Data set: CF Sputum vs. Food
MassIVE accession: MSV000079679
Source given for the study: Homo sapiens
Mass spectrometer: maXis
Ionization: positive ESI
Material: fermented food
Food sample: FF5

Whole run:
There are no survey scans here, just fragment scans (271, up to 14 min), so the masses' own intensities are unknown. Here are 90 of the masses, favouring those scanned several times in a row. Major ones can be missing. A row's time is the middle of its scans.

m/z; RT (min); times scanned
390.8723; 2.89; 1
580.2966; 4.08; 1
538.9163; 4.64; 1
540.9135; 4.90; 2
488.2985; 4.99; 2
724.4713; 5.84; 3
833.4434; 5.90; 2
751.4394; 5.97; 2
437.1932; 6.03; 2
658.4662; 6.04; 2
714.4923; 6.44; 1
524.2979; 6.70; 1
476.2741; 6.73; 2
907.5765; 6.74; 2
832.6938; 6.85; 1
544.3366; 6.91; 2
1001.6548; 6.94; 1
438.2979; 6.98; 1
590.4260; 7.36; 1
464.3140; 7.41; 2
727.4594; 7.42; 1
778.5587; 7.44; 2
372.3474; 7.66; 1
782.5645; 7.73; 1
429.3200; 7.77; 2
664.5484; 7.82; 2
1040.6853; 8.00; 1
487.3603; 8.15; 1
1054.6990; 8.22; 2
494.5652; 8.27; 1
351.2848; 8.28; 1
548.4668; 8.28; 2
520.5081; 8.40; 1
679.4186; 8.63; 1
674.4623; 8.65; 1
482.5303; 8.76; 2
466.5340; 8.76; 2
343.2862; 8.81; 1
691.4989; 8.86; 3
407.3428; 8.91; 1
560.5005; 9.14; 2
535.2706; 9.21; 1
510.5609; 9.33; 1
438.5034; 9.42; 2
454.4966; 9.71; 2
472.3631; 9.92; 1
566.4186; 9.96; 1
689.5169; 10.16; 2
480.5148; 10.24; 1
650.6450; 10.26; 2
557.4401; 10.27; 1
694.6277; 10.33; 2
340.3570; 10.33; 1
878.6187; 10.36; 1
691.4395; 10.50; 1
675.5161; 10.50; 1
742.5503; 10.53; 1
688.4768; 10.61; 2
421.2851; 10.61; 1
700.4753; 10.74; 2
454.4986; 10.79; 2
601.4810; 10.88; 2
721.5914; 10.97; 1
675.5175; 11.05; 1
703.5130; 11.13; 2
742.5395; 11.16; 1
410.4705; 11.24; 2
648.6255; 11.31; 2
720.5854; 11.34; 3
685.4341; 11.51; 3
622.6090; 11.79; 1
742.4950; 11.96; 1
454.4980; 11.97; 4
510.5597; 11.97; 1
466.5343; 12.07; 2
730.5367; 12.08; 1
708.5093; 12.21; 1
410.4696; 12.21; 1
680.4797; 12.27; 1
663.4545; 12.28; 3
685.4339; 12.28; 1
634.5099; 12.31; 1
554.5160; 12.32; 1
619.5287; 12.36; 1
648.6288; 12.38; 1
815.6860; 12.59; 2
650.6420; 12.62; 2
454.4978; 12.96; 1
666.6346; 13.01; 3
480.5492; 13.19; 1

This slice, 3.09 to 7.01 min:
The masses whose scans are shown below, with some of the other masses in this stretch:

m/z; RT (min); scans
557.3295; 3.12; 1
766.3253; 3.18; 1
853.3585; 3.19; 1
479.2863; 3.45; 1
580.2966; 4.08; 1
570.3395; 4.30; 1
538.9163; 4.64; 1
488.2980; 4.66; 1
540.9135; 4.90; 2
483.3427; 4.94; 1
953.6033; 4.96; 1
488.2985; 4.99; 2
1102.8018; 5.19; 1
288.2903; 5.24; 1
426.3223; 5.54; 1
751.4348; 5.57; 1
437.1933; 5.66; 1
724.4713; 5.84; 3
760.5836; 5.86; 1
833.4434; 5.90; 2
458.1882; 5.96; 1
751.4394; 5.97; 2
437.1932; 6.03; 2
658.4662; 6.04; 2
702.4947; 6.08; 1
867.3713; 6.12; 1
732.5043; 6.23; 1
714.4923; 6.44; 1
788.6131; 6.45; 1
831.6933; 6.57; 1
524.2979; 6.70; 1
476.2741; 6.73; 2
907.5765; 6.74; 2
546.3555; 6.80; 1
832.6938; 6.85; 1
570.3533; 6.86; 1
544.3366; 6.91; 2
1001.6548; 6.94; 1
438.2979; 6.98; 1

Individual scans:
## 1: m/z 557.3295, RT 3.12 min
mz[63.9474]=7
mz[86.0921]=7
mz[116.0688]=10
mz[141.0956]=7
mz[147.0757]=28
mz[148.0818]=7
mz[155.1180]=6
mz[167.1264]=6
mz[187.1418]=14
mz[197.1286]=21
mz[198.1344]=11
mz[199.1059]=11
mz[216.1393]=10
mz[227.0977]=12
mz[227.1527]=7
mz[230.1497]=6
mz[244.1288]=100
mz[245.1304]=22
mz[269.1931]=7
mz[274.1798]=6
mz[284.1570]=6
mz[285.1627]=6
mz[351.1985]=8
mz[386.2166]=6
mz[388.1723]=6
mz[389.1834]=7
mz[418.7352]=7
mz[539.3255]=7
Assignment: Ion formula probably C25H45N6O8+. (p = 0.75).
Peaks: 155.1180 = C8H15N2O+ | 197.1286 = C10H17N2O2+ | 199.1059 = C7H13N5O2+• | 216.1393 = C14H18NO+ | 230.1497 = C10H20N3O3+ | 244.1288 = C10H18N3O4+ | 269.1931 = C8H25N6O4+ | 274.1798 = C17H24NO2+ | 284.1570 = C8H22N5O6+ | 351.1985 = C12H27N6O6+ | 388.1723 = C16H26N3O8+

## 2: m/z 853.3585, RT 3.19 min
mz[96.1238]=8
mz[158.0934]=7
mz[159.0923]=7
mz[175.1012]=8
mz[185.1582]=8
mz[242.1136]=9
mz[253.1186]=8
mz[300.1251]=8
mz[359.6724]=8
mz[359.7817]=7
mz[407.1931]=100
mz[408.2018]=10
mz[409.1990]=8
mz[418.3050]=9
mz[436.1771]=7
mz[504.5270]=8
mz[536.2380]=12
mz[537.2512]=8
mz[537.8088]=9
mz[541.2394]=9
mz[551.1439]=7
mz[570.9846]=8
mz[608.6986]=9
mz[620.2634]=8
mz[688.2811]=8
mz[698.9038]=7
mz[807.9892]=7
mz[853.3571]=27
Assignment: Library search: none. No confident formula. By mass alone: 159.0923 C10H11N2+.

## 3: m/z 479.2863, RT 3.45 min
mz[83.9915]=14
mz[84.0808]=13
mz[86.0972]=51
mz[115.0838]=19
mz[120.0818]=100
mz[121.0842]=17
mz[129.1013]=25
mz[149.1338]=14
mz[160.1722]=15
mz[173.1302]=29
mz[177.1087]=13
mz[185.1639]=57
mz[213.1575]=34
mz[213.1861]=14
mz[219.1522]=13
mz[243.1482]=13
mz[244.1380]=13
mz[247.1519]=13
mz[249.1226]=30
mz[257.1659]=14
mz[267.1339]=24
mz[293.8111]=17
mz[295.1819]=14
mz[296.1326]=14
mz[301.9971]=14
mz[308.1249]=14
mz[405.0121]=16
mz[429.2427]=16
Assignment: Ion formula probably C24H39N4O6+.

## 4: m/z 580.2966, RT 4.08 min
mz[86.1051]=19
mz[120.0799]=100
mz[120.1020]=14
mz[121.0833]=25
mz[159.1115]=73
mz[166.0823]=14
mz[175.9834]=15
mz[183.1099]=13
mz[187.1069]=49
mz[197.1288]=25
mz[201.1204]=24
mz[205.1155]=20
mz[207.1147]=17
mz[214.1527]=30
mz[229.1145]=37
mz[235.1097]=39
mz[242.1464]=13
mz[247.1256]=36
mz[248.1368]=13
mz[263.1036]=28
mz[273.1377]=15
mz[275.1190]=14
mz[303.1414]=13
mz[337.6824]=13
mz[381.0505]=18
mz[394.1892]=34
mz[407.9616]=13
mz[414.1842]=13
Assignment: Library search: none. No confident formula. By mass alone: 120.1020 C5H14NO2+.

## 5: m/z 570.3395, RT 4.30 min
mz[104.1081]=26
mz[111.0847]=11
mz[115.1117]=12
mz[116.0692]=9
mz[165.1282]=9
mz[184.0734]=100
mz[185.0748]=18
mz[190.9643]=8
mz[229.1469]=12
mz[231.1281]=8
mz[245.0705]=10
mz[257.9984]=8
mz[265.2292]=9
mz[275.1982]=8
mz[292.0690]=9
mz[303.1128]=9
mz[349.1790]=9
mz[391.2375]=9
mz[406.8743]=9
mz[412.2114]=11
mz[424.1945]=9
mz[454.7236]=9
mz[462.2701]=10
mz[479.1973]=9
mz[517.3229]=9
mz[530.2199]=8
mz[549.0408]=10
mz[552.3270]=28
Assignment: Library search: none. No confident formula. By mass alone: 165.1282 C11H17O+.

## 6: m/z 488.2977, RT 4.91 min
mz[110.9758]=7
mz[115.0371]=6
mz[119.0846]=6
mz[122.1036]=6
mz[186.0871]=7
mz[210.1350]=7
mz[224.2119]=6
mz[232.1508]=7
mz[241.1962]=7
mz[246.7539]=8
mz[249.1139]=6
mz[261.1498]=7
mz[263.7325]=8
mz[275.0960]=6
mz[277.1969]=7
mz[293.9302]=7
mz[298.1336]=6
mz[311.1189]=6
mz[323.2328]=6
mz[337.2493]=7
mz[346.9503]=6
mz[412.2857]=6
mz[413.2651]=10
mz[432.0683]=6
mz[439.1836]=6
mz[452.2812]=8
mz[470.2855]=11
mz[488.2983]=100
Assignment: Ion formula probably C26H43NNaO6+.

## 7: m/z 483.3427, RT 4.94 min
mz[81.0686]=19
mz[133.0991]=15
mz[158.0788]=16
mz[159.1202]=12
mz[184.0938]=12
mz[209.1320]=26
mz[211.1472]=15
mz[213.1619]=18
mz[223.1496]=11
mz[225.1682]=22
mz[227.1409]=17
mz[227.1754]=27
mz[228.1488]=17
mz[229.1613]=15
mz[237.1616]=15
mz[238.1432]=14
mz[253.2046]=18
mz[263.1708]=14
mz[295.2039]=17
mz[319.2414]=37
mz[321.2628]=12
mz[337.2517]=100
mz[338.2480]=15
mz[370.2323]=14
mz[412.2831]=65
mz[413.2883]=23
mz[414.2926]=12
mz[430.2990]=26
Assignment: [M+NH4]+ of C26H43NO6; probably glycocholic acid, CC(CCC(=O)NCC(=O)O)C1CCC2C3C(O)CC4CC(O)CCC4(C)C3CC(O)C12C or a near isomer. (p = 0.90). Class: Steroids and steroid derivatives.
Possible structures for C26H43NO6 [M+NH4]+ (probability): glycocholic acid, CC(CCC(=O)NCC(=O)O)C1CCC2C3C(O)CC4CC(O)CCC4(C)C3CC(O)C12C: 22% | CC(CCC(=O)NCC(=O)O)C1CCC2C3CC(O)C4C(O)CCCC4(C)C3CC(O)C12C: 11% | CC(CCC(=O)NCC(=O)O)C1CCC2C3CC(O)C4CC(O)CCC4(C)C3CC(O)C12C: 9% | CC(CCC(=O)NCOC=O)C1CCC2C3C(O)CC4CC(O)CCC4(C)C3CC(O)C12C: 5% | glycohyocholic acid, CC(CCC(=O)NCC(=O)O)C1CCC2C3C(O)C(O)C4CC(O)CCC4(C)C3CCC12C: 5% | not listed: 48%
Peaks: 209.1320 = C16H17+ | 223.1496 = C17H19+ | 227.1754 = C12H23N2O2+ | 238.1432 = C13H20NO3+ | 319.2414 = C24H31+ | 321.2628 = C17H37O5+ | 337.2517 = C24H33O+ | 338.2480 = C23H32NO+ | 412.2831 = C23H40O6+•

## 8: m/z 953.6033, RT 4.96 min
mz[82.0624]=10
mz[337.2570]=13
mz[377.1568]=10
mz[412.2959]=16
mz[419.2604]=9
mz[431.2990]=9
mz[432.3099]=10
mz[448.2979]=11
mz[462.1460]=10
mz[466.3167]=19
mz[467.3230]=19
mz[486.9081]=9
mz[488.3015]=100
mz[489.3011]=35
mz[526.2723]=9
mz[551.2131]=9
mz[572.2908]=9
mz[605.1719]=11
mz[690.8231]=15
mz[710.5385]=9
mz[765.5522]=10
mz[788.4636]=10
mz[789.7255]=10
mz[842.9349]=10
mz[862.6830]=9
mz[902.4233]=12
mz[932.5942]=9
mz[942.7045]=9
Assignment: Comes out with scan 7, and the two masses fit one molecule, C26H43NO6, as [M+NH4]+ there and [2M+Na]+ here. So this ion is probably C52H86N2NaO12+.
Peaks: 82.0624 = C3H9NNa+ | 710.5385 = C44H72NO6+

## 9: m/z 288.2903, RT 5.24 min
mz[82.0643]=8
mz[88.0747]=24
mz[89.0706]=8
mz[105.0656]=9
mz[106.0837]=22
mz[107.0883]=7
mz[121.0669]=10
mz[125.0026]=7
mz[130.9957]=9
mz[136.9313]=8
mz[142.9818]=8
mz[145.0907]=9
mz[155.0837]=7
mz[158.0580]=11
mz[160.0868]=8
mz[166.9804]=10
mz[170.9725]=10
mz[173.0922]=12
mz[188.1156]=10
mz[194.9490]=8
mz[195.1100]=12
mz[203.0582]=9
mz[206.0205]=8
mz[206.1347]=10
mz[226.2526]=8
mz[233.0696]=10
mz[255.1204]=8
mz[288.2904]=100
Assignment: Ion formula probably C17H38NO2+.

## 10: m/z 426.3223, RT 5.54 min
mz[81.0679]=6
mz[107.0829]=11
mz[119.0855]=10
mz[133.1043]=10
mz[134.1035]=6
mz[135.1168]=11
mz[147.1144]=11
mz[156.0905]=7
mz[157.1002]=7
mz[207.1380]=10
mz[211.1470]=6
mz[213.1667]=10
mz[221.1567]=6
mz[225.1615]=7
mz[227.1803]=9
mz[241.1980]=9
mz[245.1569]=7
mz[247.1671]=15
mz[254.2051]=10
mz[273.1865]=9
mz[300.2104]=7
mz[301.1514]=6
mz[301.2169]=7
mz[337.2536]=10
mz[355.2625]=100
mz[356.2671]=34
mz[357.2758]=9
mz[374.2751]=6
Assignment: C24H44NO5+; most likely C24H40O5 as [M+NH4]+. No structure assigned. (p = 0.90). Class: Steroids and steroid derivatives.
Possible structures for C24H40O5 [M+NH4]+ (probability): Muricholic acid, CC(CCC(=O)O)C1CCC2C3C(O)C(O)C4CC(O)CCC4(C)C3CCC12C: 24% | cholic acid, CC(CCC(=O)O)C1CCC2C3C(O)CC4CC(O)CCC4(C)C3CC(O)C12C: 11% | 1,3,12-Trihydroxycholan-24-oic acid, CC(CCC(=O)O)C1CCC2C3CCC4CC(O)CC(O)C4(C)C3CC(O)C12C: 5% | CC(CCC(=O)O)C1CCC2C3C(O)CC4CCC(O)CC4(C)C3CC(O)C12C: 3% | 1beta,3alpha,7alpha-Trihydroxy-5beta-cholan-24-oic Acid, CC(CCC(=O)O)C1CCC2C3C(O)CC4CC(O)CC(O)C4(C)C3CCC12C: 3% | not listed: 54%
Peaks: 119.0855 = C9H11+ | 135.1168 = C10H15+ | 207.1380 = C13H19O2+ | 227.1803 = C17H23+ | 337.2536 = C24H33O+ | 355.2625 = C24H35O2+

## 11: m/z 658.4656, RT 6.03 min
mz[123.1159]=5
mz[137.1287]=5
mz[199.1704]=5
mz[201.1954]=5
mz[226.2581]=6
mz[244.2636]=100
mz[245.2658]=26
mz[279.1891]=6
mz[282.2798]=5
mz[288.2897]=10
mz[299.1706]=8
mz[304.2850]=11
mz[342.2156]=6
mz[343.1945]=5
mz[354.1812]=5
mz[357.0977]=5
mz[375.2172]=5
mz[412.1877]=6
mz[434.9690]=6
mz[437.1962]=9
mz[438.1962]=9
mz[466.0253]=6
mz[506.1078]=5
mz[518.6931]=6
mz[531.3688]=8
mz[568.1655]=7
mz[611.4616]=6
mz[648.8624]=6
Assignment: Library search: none. Candidate ion formulas, none certain: C32H69NO10P+ 0.12.

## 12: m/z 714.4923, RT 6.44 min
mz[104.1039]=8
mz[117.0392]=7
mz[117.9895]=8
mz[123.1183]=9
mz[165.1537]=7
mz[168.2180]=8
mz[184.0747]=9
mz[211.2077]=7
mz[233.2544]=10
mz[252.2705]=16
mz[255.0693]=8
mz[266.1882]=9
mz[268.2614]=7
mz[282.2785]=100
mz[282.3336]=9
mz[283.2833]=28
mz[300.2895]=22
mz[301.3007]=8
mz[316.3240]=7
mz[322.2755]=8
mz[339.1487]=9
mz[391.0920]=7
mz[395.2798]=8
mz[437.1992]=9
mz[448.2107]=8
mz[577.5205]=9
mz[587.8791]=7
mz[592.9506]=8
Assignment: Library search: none. Candidate ion formulas, none certain: C42H68NO8+ 0.14.

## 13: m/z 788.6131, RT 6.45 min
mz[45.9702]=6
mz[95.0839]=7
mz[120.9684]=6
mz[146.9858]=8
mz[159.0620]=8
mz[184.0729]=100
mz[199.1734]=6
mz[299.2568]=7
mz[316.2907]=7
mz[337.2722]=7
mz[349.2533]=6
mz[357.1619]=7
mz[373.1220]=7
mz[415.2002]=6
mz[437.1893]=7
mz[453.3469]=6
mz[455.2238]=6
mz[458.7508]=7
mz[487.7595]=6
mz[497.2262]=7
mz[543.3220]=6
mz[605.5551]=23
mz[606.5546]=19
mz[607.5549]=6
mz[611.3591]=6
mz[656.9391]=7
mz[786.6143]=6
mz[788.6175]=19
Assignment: Tentatively the lipid PC 36:1 (C44H86NO8P, [M+H]+). This scan alone may not settle the call. (p = 0.66).
Peaks: 120.9684 = C2H2O4P+ | 349.2533 = C25H33O+ | 357.1619 = C21H26O3P+ | 605.5551 = C42H71NO+•

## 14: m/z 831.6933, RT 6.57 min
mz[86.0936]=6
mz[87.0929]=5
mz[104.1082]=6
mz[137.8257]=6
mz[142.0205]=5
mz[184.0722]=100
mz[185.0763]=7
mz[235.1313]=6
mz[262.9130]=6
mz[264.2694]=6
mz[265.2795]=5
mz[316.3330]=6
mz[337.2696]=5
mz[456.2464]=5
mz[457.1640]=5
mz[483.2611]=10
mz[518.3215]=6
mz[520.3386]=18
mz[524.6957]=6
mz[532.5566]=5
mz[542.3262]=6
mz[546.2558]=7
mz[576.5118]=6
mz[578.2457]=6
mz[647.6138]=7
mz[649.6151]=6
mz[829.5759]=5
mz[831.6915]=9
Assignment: Ion formula probably C47H96N2O7P+.

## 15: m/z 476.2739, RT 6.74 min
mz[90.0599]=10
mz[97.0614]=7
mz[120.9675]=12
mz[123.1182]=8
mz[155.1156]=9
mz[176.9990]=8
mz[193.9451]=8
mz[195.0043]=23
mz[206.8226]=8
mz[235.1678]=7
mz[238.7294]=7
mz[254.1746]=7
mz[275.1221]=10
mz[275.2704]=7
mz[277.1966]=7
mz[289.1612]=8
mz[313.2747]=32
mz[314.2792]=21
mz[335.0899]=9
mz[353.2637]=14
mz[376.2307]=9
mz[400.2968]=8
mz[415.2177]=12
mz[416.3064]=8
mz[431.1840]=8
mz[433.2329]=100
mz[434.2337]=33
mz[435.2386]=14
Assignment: Likely the lipid LPE 16:0 (C21H44NO7P, [M+Na]+).

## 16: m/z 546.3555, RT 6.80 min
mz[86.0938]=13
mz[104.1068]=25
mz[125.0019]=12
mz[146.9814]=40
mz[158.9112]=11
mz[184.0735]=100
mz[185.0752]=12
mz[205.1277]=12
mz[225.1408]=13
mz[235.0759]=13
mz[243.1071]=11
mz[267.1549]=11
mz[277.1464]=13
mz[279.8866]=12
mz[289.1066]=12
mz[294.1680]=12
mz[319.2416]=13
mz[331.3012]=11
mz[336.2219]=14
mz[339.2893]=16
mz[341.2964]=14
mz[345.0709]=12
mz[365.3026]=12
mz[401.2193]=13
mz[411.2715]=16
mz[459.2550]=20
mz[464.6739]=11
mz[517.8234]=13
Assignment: Ion formula probably C28H53NO7P+.

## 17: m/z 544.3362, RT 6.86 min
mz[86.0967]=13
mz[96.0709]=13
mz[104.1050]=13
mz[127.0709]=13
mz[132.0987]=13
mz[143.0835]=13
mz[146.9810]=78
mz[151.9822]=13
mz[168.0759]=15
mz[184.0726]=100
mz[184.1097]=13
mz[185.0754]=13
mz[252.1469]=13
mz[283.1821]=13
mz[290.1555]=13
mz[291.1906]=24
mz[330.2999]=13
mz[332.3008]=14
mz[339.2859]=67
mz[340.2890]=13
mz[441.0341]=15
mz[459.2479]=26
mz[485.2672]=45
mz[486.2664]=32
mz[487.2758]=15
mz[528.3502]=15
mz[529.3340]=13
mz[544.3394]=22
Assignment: Ion formula probably C26H52NNaO7P+.

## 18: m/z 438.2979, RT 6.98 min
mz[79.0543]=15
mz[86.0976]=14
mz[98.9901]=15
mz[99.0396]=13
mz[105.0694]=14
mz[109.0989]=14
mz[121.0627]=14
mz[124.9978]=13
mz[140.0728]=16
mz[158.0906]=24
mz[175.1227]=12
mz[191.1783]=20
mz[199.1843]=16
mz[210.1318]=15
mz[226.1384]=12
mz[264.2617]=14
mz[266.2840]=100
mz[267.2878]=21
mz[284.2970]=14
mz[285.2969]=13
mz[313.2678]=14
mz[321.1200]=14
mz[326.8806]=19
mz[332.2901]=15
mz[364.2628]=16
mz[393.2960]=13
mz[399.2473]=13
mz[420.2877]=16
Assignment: Ion formula probably C21H45NO6P+.

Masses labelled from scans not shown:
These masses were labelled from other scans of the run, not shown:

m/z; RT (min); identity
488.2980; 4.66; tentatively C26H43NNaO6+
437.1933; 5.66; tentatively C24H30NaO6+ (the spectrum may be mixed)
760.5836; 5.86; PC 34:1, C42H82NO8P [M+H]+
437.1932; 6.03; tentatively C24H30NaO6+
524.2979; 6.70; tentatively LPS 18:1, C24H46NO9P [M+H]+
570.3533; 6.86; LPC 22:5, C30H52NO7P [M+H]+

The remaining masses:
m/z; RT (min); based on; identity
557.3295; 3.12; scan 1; tentatively C25H45N6O8+
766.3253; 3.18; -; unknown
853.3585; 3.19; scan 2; unknown
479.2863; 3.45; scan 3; tentatively C24H39N4O6+
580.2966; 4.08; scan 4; unknown
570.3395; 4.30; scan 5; unknown
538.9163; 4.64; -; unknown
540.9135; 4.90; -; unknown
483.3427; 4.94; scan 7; likely glycocholic acid or an isomer, C26H43NO6 [M+NH4]+
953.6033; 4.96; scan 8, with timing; probably [2M+Na]+ of the molecule that gives 483.3427 (likely glycocholic acid or an isomer)
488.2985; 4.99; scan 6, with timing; probably [M+Na]+ of the molecule that gives 483.3427 (likely glycocholic acid or an isomer)
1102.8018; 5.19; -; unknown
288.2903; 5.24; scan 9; tentatively C17H38NO2+
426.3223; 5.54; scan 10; probably C24H40O5 [M+NH4]+
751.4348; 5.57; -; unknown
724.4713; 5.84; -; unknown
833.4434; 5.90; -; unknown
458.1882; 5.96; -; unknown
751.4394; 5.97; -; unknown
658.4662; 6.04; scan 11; unknown
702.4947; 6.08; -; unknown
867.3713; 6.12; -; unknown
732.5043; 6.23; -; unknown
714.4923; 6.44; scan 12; unknown
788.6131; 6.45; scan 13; tentatively PC 36:1, C44H86NO8P [M+H]+
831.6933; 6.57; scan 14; tentatively C47H96N2O7P+
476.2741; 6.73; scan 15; likely LPE 16:0, C21H44NO7P [M+Na]+
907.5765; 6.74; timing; probably [2M+H]+ of the molecule that gives 476.2741 (likely LPE 16:0)
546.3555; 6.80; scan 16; tentatively C28H53NO7P+
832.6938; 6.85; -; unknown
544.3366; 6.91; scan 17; tentatively C26H52NNaO7P+
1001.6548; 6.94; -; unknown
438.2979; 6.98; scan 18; tentatively C21H45NO6P+

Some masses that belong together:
- At 4.94 min, 3 masses probably come from one molecule, likely glycocholic acid or an isomer (C26H43NO6): 483.3427 [M+NH4]+, 488.2985 [M+Na]+ and 953.6033 [2M+Na]+.
- At 6.73 min, 2 masses probably come from one molecule, likely LPE 16:0 (C21H44NO7P): 476.2741 [M+Na]+ and 907.5765 [2M+H]+.